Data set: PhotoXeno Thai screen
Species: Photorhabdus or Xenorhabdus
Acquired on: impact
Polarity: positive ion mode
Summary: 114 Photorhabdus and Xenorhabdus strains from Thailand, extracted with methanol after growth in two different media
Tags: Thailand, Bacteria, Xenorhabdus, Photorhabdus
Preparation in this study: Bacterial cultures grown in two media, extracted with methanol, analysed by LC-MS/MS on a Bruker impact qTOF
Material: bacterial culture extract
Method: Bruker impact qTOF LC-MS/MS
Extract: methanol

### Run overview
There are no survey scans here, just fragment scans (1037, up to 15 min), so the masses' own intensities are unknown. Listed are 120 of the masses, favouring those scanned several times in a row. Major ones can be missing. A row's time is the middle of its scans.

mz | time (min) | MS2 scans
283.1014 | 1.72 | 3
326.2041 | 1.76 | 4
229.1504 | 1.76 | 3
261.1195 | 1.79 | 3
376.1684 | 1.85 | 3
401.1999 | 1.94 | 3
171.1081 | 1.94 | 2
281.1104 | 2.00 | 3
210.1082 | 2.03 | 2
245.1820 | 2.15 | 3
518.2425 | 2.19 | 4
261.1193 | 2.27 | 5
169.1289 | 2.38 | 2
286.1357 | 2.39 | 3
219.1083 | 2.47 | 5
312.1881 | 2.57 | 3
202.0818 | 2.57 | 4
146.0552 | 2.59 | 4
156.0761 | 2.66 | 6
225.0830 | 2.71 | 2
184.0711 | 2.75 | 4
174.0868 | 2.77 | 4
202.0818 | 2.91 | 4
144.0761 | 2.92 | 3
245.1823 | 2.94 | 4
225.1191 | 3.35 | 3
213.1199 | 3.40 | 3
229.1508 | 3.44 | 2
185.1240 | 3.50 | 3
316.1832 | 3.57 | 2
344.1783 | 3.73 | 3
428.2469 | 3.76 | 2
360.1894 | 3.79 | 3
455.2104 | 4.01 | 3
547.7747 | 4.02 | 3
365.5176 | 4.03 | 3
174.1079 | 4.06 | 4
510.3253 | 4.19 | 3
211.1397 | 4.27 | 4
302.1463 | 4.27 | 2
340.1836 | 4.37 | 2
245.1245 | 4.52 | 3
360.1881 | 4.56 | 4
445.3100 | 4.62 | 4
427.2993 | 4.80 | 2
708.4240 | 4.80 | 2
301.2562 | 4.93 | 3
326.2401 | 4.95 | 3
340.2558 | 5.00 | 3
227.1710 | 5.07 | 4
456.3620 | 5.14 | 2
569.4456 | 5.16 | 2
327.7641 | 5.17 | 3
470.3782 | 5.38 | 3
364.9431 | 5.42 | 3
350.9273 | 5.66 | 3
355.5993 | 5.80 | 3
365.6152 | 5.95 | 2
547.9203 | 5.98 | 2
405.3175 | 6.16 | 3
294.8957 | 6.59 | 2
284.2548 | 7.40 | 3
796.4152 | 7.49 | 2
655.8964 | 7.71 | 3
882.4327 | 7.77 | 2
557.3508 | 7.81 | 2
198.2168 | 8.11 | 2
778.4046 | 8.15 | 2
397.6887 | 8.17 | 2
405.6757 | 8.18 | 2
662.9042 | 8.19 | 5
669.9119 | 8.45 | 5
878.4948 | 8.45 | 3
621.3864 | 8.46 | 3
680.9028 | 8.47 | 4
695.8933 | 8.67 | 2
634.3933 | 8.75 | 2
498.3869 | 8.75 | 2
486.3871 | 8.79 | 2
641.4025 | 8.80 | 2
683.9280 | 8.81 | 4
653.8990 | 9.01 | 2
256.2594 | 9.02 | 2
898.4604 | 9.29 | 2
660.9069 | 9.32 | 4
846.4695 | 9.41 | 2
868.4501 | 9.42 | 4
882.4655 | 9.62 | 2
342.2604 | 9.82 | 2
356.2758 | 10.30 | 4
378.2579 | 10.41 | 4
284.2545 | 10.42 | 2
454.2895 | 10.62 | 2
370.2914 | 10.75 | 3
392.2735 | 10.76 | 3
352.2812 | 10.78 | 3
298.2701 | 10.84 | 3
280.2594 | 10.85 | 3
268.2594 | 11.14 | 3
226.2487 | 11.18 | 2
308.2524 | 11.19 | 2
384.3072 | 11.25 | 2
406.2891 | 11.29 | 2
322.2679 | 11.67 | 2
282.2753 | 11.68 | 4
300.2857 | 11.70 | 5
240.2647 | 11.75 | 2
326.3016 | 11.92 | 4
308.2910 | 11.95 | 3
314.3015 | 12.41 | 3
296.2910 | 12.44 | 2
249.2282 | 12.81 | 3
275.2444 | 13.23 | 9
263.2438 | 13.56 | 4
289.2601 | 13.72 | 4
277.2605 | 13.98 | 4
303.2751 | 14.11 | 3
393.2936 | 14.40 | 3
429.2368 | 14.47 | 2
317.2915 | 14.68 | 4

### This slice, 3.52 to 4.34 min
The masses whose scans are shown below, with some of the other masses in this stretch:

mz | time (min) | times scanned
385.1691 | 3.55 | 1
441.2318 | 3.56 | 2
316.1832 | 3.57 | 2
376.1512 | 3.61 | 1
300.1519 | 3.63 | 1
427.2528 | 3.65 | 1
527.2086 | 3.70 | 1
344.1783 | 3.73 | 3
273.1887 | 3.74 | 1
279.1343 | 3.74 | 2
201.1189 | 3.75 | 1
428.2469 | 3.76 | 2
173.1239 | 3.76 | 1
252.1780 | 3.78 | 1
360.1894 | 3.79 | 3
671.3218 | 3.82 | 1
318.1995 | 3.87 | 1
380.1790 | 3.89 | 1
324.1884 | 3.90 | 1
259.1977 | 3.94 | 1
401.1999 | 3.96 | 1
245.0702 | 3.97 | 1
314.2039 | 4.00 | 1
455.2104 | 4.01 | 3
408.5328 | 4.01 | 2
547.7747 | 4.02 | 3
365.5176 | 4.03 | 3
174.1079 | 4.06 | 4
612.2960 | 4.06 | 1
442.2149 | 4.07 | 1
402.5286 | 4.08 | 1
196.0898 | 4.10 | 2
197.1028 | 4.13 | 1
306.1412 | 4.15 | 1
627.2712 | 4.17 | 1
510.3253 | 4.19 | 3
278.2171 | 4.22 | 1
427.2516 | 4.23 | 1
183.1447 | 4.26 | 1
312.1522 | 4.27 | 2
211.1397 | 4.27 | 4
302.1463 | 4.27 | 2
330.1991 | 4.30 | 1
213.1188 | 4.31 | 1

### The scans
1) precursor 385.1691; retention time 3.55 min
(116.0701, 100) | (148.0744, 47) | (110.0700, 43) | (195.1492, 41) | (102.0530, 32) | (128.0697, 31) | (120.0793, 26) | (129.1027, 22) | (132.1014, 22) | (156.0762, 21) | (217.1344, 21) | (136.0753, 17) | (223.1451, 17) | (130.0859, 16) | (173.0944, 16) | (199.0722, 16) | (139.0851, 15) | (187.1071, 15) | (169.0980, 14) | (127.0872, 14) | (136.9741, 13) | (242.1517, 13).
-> Fragments with one fitting formula: 116.0701 C5H10NO2+, 102.0530 C4H8NO2+. No confident formula. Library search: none.

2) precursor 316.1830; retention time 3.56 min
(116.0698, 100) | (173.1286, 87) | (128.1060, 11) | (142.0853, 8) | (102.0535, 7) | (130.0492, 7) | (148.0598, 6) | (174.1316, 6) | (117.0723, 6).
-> C14H26N3O5+; most likely C14H25N3O5 as [M+H]+. No structure assigned.
Peak assignments: m/z 173.1286 C8H17N2O2+ (loss of C6H9NO3); m/z 148.0598 C5H10NO4+ (loss of C9H16N2O); m/z 142.0853 C7H12NO2+ (loss of C7H14N2O3); m/z 130.0492 C5H8NO3+ (loss of C9H18N2O2); m/z 128.1060 C7H14NO+ (loss of C7H12N2O4); m/z 116.0698 C5H10NO2+; m/z 102.0535 C4H8NO2+
Chance of each structure for C14H25N3O5 [M+H]+: Thr-Val-Pro, CC(C)C(NC(=O)C(N)C(C)O)C(=O)N1CCCC1C(=O)O (0.13); Ser-Ile-Pro, CCC(C)C(NC(=O)C(N)CO)C(=O)N1CCCC1C(=O)O (0.08); Ser-Leu-Pro, CC(C)CC(NC(=O)C(N)CO)C(=O)N1CCCC1C(=O)O (0.04); none of these (0.75)

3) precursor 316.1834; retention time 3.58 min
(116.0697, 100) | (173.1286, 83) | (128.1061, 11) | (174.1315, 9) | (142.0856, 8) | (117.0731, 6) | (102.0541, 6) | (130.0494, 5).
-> C14H26N3O5+; most likely C14H25N3O5 as [M+H]+. No structure assigned.
Peak assignments: m/z 173.1286 C8H17N2O2+ (loss of C6H9NO3); m/z 142.0856 C7H12NO2+ (loss of C7H14N2O3); m/z 130.0494 C5H8NO3+ (loss of C9H18N2O2); m/z 128.1061 C7H14NO+ (loss of C7H12N2O4); m/z 116.0697 C5H10NO2+; m/z 102.0541 C4H8NO2+
Chance of each structure for C14H25N3O5 [M+H]+: Thr-Val-Pro, CC(C)C(NC(=O)C(N)C(C)O)C(=O)N1CCCC1C(=O)O (0.13); Ser-Ile-Pro, CCC(C)C(NC(=O)C(N)CO)C(=O)N1CCCC1C(=O)O (0.08); Ser-Leu-Pro, CC(C)CC(NC(=O)C(N)CO)C(=O)N1CCCC1C(=O)O (0.04); none of these (0.75)

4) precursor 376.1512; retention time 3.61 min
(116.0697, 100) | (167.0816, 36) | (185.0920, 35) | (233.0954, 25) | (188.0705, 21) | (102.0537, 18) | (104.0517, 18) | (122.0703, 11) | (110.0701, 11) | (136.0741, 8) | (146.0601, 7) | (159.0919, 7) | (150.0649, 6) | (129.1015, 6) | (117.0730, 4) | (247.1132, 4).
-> C15H26N3O6S+; most likely C15H25N3O6S as [M+H]+. No structure assigned. Likely class: Carboxylic acids and derivatives.
Peak assignments: m/z 188.0705 C11H10NO2+; m/z 185.0920 C8H13N2O3+ (loss of C7H13NO3S); m/z 167.0816 C8H11N2O2+; m/z 159.0919 C10H11N2+; m/z 150.0649 C7H8N3O+; m/z 146.0601 C9H8NO+; m/z 136.0741 C8H10NO+; m/z 122.0703 C6H8N3+; m/z 116.0697 C5H10NO2+; m/z 110.0701 C5H8N3+; m/z 104.0517 C4H10NS+; m/z 102.0537 C4H8NO2+
Chance of each structure for C15H25N3O6S [M+H]+: Glu-Met-Pro, CSCCC(NC(=O)C(N)CCC(=O)O)C(=O)N1CCCC1C(=O)O (0.43); none of these (0.57)

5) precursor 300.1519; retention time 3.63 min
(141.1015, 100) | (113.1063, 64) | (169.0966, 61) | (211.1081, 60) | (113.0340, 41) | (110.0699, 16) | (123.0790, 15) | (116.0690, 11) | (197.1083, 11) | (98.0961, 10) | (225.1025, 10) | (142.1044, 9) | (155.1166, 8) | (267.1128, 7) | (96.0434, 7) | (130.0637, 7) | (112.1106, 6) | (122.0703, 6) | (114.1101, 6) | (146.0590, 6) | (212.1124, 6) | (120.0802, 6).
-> Best ion formula, uncertain: C13H22N3O5+. This scan alone may not settle the call.
Peak assignments: m/z 211.1081 C10H15N2O3+ (loss of C3H7NO2); m/z 169.0966 C8H13N2O2+ (loss of C5H9NO3); m/z 155.1166 C8H15N2O+ (loss of C5H7NO4); m/z 146.0590 C9H8NO+; m/z 141.1015 C7H13N2O+ (loss of C6H9NO4); m/z 130.0637 C9H8N+; m/z 123.0790 C8H11O+ (loss of C5H11N3O4); m/z 122.0703 C6H8N3+ (loss of C7H14O5); m/z 120.0802 C8H10N+ (loss of C5H12N2O5); m/z 116.0690 C5H10NO2+ (loss of C8H12N2O3); m/z 113.1063 C6H13N2+ (loss of C7H9NO5); m/z 113.0340 C4H5N2O2+ (loss of C9H17NO3); m/z 112.1106 C7H14N+ (loss of C6H8N2O5); m/z 110.0699 C5H8N3+ (loss of C8H14O5); m/z 98.0961 C6H12N+; m/z 96.0434 C5H6NO+

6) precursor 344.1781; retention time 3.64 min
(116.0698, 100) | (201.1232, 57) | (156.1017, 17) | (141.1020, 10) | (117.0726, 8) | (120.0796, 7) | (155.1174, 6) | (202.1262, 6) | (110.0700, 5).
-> C15H26N3O6+; most likely C15H25N3O6 as [M+H]+. No structure assigned.
Peak assignments: m/z 201.1232 C9H17N2O3+ (loss of C6H9NO3); m/z 156.1017 C8H14NO2+ (loss of C7H12N2O4); m/z 155.1174 C8H15N2O+ (loss of C7H11NO5); m/z 141.1020 C7H13N2O+; m/z 120.0796 C8H10N+; m/z 116.0698 C5H10NO2+; m/z 110.0700 C5H8N3+
Chance of each structure for C15H25N3O6 [M+H]+: Asp-Ile-Pro, CCC(C)C(NC(=O)C(N)CC(=O)O)C(=O)N1CCCC1C(=O)O (0.28); Asp-Leu-Pro, CC(C)CC(NC(=O)C(N)CC(=O)O)C(=O)N1CCCC1C(=O)O (0.05); none of these (0.67)

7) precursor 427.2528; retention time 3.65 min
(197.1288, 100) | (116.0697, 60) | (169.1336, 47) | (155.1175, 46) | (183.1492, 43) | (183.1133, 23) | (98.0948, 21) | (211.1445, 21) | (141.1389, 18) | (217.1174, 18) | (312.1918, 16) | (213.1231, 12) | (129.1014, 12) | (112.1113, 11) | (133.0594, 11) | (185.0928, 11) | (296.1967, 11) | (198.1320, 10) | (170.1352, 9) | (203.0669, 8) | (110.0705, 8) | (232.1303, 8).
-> C20H35N4O6+; most likely C20H34N4O6 as [M+H]+. No structure assigned.
Peak assignments: m/z 312.1918 C15H26N3O4+ (loss of C5H9NO2); m/z 296.1967 C15H26N3O3+ (loss of C5H9NO3); m/z 217.1174 C9H17N2O4+; m/z 213.1231 C10H17N2O3+; m/z 197.1288 C10H17N2O2+; m/z 183.1492 C10H19N2O+; m/z 183.1133 C9H15N2O2+; m/z 169.1336 C9H17N2O+; m/z 155.1175 C8H15N2O+; m/z 141.1389 C8H17N2+; m/z 133.0594 C4H9N2O3+; m/z 116.0697 C5H10NO2+; m/z 112.1113 C7H14N+; m/z 110.0705 C5H8N3+; m/z 98.0948 C6H12N+

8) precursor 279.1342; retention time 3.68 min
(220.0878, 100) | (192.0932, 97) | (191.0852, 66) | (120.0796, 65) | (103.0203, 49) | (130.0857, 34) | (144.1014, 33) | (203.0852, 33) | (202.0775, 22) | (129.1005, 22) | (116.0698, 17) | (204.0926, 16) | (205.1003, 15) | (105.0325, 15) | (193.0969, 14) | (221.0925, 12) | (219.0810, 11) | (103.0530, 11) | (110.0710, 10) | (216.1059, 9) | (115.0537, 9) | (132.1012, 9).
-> Fragments with one fitting formula: 116.0698 C5H10NO2+. Ranked ion formulas (unconfirmed): C11H23N2O4S+, score 0.47. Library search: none.

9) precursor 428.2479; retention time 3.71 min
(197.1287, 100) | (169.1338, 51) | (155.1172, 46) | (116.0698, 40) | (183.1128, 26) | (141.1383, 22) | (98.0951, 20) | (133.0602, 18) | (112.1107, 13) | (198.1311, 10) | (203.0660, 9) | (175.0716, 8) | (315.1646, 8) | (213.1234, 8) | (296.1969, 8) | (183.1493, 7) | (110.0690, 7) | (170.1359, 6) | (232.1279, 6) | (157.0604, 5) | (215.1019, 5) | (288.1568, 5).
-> C19H34N5O6+; most likely C19H33N5O6 as [M+H]+. No structure assigned. This scan alone may not settle the call.
Peak assignments: m/z 315.1646 C13H23N4O5+ (loss of C6H11NO); m/z 296.1969 C15H26N3O3+ (loss of C4H8N2O3); m/z 232.1279 C9H18N3O4+ (loss of C10H16N2O2); m/z 215.1019 C9H15N2O4+; m/z 213.1234 C10H17N2O3+; m/z 203.0660 C7H11N2O5+; m/z 197.1287 C10H17N2O2+; m/z 183.1493 C10H19N2O+; m/z 183.1128 C9H15N2O2+; m/z 175.0716 C6H11N2O4+; m/z 169.1338 C9H17N2O+; m/z 157.0604 C6H9N2O3+; m/z 155.1172 C8H15N2O+; m/z 141.1383 C8H17N2+; m/z 133.0602 C4H9N2O3+; m/z 116.0698 C5H10NO2+; m/z 112.1107 C7H14N+; m/z 110.0690 C5H8N3+; m/z 98.0951 C6H12N+

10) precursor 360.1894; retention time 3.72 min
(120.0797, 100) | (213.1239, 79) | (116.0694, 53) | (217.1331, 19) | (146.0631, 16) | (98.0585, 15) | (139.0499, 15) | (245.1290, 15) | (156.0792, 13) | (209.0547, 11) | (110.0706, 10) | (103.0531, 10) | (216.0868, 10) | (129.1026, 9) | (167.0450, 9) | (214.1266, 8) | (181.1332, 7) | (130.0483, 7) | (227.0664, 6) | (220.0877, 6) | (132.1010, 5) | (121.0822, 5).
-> Likely Phe-Pro-Pro, NC(Cc1ccccc1)C(=O)N1CCCC1C(=O)N1CCCC1C(=O)O or a close isomer (C19H25N3O4, [M+H]+).
Peak assignments: m/z 245.1290 C14H17N2O2+ (loss of C5H9NO2); m/z 227.0664 C14H11O3+ (loss of C5H15N3O); m/z 217.1331 C13H17N2O+ (loss of C6H9NO3); m/z 209.0547 C9H9N2O4+ (loss of C10H17N); m/z 181.1332 C10H17N2O+ (loss of C9H9NO3); m/z 167.0450 C7H7N2O3+ (loss of C12H19NO); m/z 156.0792 C11H10N+; m/z 139.0499 C6H7N2O2+; m/z 132.1010 C6H14NO2+; m/z 130.0483 C5H8NO3+; m/z 120.0797 C8H10N+; m/z 116.0694 C5H10NO2+; m/z 110.0706 C5H8N3+; m/z 103.0531 C8H7+; m/z 98.0585 C5H8NO+

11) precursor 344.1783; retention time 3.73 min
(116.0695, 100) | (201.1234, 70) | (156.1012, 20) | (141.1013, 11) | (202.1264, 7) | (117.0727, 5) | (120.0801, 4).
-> C15H26N3O6+; most likely C15H25N3O6 as [M+H]+. No structure assigned.
Peak assignments: m/z 201.1234 C9H17N2O3+ (loss of C6H9NO3); m/z 156.1012 C8H14NO2+ (loss of C7H12N2O4); m/z 141.1013 C7H13N2O+; m/z 120.0801 C8H10N+; m/z 116.0695 C5H10NO2+
Chance of each structure for C15H25N3O6 [M+H]+: Asp-Ile-Pro, CCC(C)C(NC(=O)C(N)CC(=O)O)C(=O)N1CCCC1C(=O)O (0.28); Asp-Leu-Pro, CC(C)CC(NC(=O)C(N)CC(=O)O)C(=O)N1CCCC1C(=O)O (0.05); none of these (0.67)

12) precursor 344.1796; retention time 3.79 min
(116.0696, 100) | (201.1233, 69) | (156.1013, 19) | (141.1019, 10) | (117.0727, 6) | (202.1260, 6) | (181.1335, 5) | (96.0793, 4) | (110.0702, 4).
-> C15H26N3O6+; most likely C15H25N3O6 as [M+H]+. No structure assigned. Likely class: Carboxylic acids and derivatives.
Peak assignments: m/z 201.1233 C9H17N2O3+ (loss of C6H9NO3); m/z 181.1335 C10H17N2O+ (loss of C5H9NO5); m/z 156.1013 C8H14NO2+ (loss of C7H12N2O4); m/z 141.1019 C7H13N2O+; m/z 116.0696 C5H10NO2+; m/z 110.0702 C5H8N3+; m/z 96.0793 C6H10N+
Chance of each structure for C15H25N3O6 [M+H]+: Asp-Ile-Pro, CCC(C)C(NC(=O)C(N)CC(=O)O)C(=O)N1CCCC1C(=O)O (0.28); Asp-Leu-Pro, CC(C)CC(NC(=O)C(N)CC(=O)O)C(=O)N1CCCC1C(=O)O (0.05); none of these (0.67)

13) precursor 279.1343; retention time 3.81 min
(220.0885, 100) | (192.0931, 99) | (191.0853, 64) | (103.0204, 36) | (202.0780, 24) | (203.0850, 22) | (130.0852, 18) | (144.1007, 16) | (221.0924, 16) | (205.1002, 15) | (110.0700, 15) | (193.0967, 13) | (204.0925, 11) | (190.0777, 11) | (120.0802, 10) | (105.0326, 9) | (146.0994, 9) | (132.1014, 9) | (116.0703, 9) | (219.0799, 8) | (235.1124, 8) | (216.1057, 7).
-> Fragments with one fitting formula: 116.0703 C5H10NO2+. Ranked ion formulas (unconfirmed): C11H23N2O4S+, score 0.42. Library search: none.

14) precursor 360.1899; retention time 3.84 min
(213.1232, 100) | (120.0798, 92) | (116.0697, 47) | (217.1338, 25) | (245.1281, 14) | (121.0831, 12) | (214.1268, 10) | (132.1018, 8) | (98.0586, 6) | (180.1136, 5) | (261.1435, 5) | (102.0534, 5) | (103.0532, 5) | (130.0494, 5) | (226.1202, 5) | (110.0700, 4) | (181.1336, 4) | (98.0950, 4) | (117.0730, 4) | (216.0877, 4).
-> Likely Phe-Pro-Pro, NC(Cc1ccccc1)C(=O)N1CCCC1C(=O)N1CCCC1C(=O)O or a close isomer (C19H25N3O4, [M+H]+).
Peak assignments: m/z 245.1281 C14H17N2O2+ (loss of C5H9NO2); m/z 226.1202 C15H16NO+ (loss of C4H10N2O3); m/z 217.1338 C13H17N2O+ (loss of C6H9NO3); m/z 213.1232 C10H17N2O3+ (loss of C9H9NO); m/z 181.1336 C10H17N2O+ (loss of C9H9NO3); m/z 132.1018 C6H14NO2+; m/z 130.0494 C5H8NO3+; m/z 120.0798 C8H10N+; m/z 116.0697 C5H10NO2+; m/z 110.0700 C5H8N3+; m/z 103.0532 C8H7+; m/z 102.0534 C4H8NO2+; m/z 98.0950 C6H12N+; m/z 98.0586 C5H8NO+

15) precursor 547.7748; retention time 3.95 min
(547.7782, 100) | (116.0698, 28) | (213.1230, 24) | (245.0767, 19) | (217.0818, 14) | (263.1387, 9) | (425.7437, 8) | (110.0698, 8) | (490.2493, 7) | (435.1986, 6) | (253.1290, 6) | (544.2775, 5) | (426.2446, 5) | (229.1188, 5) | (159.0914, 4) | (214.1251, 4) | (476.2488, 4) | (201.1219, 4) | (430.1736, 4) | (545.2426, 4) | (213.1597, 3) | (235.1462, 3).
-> Fragments with one fitting formula: 116.0698 C5H10NO2+. No confident formula. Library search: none.

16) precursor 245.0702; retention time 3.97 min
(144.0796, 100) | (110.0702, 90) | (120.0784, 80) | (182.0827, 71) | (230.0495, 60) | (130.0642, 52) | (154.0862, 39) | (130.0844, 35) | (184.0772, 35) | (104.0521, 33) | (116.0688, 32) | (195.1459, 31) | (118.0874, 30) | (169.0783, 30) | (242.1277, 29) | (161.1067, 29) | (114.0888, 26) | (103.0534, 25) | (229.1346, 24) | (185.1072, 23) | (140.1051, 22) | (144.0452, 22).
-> Losses from the precursor: C2H8NO4P to 104.0521. Fragments with one fitting formula: 118.0874 C5H12NO2+, 116.0688 C5H10NO2+. No confident formula. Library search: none.

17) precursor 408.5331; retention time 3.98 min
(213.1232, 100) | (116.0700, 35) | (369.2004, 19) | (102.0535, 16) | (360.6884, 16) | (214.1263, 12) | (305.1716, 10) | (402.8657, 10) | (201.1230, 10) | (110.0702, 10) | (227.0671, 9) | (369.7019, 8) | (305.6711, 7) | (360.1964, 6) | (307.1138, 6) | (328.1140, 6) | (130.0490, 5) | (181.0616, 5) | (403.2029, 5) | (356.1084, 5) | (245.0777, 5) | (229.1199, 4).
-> Fragments with one fitting formula: 116.0700 C5H10NO2+, 102.0535 C4H8NO2+. No confident formula. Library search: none.

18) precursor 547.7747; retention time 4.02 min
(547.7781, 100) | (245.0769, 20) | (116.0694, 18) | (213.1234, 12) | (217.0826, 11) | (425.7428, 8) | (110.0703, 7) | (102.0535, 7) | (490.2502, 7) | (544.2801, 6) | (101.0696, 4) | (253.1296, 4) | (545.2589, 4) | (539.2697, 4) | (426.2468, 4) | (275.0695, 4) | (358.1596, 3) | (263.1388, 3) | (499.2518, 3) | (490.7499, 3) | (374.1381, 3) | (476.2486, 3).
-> Fragments with one fitting formula: 116.0694 C5H10NO2+, 102.0535 C4H8NO2+, 101.0696 C4H9N2O+. No confident formula. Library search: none.

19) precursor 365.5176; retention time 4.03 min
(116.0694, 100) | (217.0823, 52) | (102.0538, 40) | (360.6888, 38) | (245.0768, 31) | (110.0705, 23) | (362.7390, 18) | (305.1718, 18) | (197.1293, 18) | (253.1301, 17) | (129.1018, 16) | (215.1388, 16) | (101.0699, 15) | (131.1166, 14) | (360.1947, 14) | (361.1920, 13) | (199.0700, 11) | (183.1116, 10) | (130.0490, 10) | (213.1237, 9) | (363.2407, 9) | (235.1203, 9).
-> Fragments with one fitting formula: 116.0694 C5H10NO2+, 102.0538 C4H8NO2+, 101.0699 C4H9N2O+. No confident formula. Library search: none.

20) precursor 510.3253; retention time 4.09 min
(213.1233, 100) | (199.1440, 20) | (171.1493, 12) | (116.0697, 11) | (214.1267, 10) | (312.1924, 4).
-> Likely CC(C)C(N)C(=O)NC(C(=O)NC(C(=O)N1CCCC1C(=O)N1CCCC1C(=O)O)C(C)C)C(C)C or a close isomer (C25H43N5O6, [M+H]+).
Peak assignments: m/z 312.1924 C15H26N3O4+ (loss of C10H18N2O2); m/z 213.1233 C10H17N2O3+; m/z 199.1440 C10H19N2O2+; m/z 171.1493 C9H19N2O+; m/z 116.0697 C5H10NO2+

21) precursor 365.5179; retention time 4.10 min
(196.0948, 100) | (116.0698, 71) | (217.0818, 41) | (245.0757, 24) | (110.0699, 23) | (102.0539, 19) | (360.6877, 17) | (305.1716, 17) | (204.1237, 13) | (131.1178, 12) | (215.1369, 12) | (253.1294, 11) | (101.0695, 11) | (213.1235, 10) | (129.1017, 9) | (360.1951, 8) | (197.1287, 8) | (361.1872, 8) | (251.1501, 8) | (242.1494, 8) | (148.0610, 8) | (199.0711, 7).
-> Fragments with one fitting formula: 116.0698 C5H10NO2+, 102.0539 C4H8NO2+, 101.0695 C4H9N2O+. No confident formula. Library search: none.

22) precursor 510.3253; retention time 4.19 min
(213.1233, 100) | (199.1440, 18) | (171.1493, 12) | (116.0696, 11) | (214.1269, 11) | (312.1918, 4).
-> Likely CC(C)C(N)C(=O)NC(C(=O)NC(C(=O)N1CCCC1C(=O)N1CCCC1C(=O)O)C(C)C)C(C)C or a close isomer (C25H43N5O6, [M+H]+).
Peak assignments: m/z 312.1918 C15H26N3O4+ (loss of C10H18N2O2); m/z 213.1233 C10H17N2O3+; m/z 199.1440 C10H19N2O2+; m/z 171.1493 C9H19N2O+; m/z 116.0696 C5H10NO2+

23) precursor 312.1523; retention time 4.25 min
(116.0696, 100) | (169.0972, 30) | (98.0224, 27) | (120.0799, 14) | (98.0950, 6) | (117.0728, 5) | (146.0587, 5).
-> C14H22N3O5+; most likely C14H21N3O5 as [M+H]+. No structure assigned. Likely class: Carboxylic acids and derivatives.
Peak assignments: m/z 169.0972 C8H13N2O2+ (loss of C6H9NO3); m/z 146.0587 C9H8NO+ (loss of C5H14N2O4); m/z 120.0799 C8H10N+ (loss of C6H12N2O5); m/z 116.0696 C5H10NO2+ (loss of C9H12N2O3); m/z 98.0950 C6H12N+; m/z 98.0224 C4H4NO2+

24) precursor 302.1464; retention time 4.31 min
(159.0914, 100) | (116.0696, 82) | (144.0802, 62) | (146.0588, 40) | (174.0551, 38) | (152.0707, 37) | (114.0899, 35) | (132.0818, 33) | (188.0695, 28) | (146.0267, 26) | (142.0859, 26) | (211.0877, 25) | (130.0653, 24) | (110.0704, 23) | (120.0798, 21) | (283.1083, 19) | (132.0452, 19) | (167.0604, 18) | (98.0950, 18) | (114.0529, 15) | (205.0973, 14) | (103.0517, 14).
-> Tentatively trp-pro, NC(Cc1c[nH]c2ccccc12)C(=O)N1CCCC1C(=O)O or a related isomer (C16H19N3O3, [M+H]+). This scan alone may not settle the call.
Peak assignments: m/z 211.0877 C13H11N2O+ (loss of C3H9NO2); m/z 205.0973 C11H13N2O2+ (loss of C5H7NO); m/z 188.0695 C11H10NO2+ (loss of C5H10N2O); m/z 174.0551 C10H8NO2+ (loss of C6H12N2O); m/z 167.0604 C11H7N2+ (loss of C5H13NO3); m/z 159.0914 C10H11N2+ (loss of C6H9NO3); m/z 152.0707 C8H10NO2+ (loss of C8H10N2O); m/z 146.0588 C9H8NO+ (loss of C7H12N2O2); m/z 144.0802 C10H10N+ (loss of C6H10N2O3); m/z 142.0859 C7H12NO2+ (loss of C9H8N2O); m/z 132.0818 C9H10N+ (loss of C7H10N2O3); m/z 132.0452 C8H6NO+ (loss of C8H14N2O2); m/z 130.0653 C9H8N+ (loss of C7H12N2O3); m/z 120.0798 C8H10N+ (loss of C8H10N2O3); m/z 116.0696 C5H10NO2+ (loss of C11H10N2O); m/z 114.0899 C6H12NO+ (loss of C10H8N2O2); m/z 114.0529 C5H8NO2+ (loss of C11H12N2O); m/z 110.0704 C5H8N3+ (loss of C11H12O3); m/z 98.0950 C6H12N+

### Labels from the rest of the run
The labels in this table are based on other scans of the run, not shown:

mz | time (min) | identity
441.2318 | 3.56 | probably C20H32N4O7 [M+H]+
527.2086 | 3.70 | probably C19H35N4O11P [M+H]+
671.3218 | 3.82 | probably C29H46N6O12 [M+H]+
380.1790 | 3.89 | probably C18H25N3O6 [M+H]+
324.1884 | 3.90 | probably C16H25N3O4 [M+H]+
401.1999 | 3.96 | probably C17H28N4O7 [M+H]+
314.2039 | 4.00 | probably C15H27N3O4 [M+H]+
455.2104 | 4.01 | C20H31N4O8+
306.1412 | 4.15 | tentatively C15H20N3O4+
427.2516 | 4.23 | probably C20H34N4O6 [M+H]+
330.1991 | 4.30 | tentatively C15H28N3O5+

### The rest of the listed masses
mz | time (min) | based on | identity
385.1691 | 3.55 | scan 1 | not assigned
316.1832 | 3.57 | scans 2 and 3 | probably C14H25N3O5 [M+H]+
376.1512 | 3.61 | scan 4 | probably C15H25N3O6S [M+H]+
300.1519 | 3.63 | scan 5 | tentatively C13H22N3O5+
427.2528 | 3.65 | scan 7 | probably C20H34N4O6 [M+H]+
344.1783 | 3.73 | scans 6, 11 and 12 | probably C15H25N3O6 [M+H]+
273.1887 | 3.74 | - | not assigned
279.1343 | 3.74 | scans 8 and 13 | not assigned
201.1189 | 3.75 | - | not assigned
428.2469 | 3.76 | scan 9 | probably C19H33N5O6 [M+H]+
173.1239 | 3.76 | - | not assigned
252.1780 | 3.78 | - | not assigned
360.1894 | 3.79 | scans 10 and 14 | likely Phe-Pro-Pro or an isomer, C19H25N3O4 [M+H]+
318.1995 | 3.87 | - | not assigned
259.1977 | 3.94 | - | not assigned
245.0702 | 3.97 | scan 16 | not assigned
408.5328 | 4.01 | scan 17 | not assigned
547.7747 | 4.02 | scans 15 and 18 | not assigned
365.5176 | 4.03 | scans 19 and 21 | not assigned
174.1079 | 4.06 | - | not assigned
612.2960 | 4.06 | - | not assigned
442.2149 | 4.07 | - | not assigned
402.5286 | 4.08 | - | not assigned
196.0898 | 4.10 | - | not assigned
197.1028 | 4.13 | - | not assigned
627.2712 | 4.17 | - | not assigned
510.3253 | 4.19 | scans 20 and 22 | likely CC(C)C(N)C(=O)NC(C(=O)NC(C(=O)N1CCCC1C(=O)N1CCCC1C(=O)O)C(C)C)C(C)C or an isomer, C25H43N5O6 [M+H]+
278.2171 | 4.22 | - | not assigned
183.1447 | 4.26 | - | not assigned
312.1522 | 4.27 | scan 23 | probably C14H21N3O5 [M+H]+
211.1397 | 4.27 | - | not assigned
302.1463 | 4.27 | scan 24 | tentatively trp-pro or an isomer, C16H19N3O3 [M+H]+
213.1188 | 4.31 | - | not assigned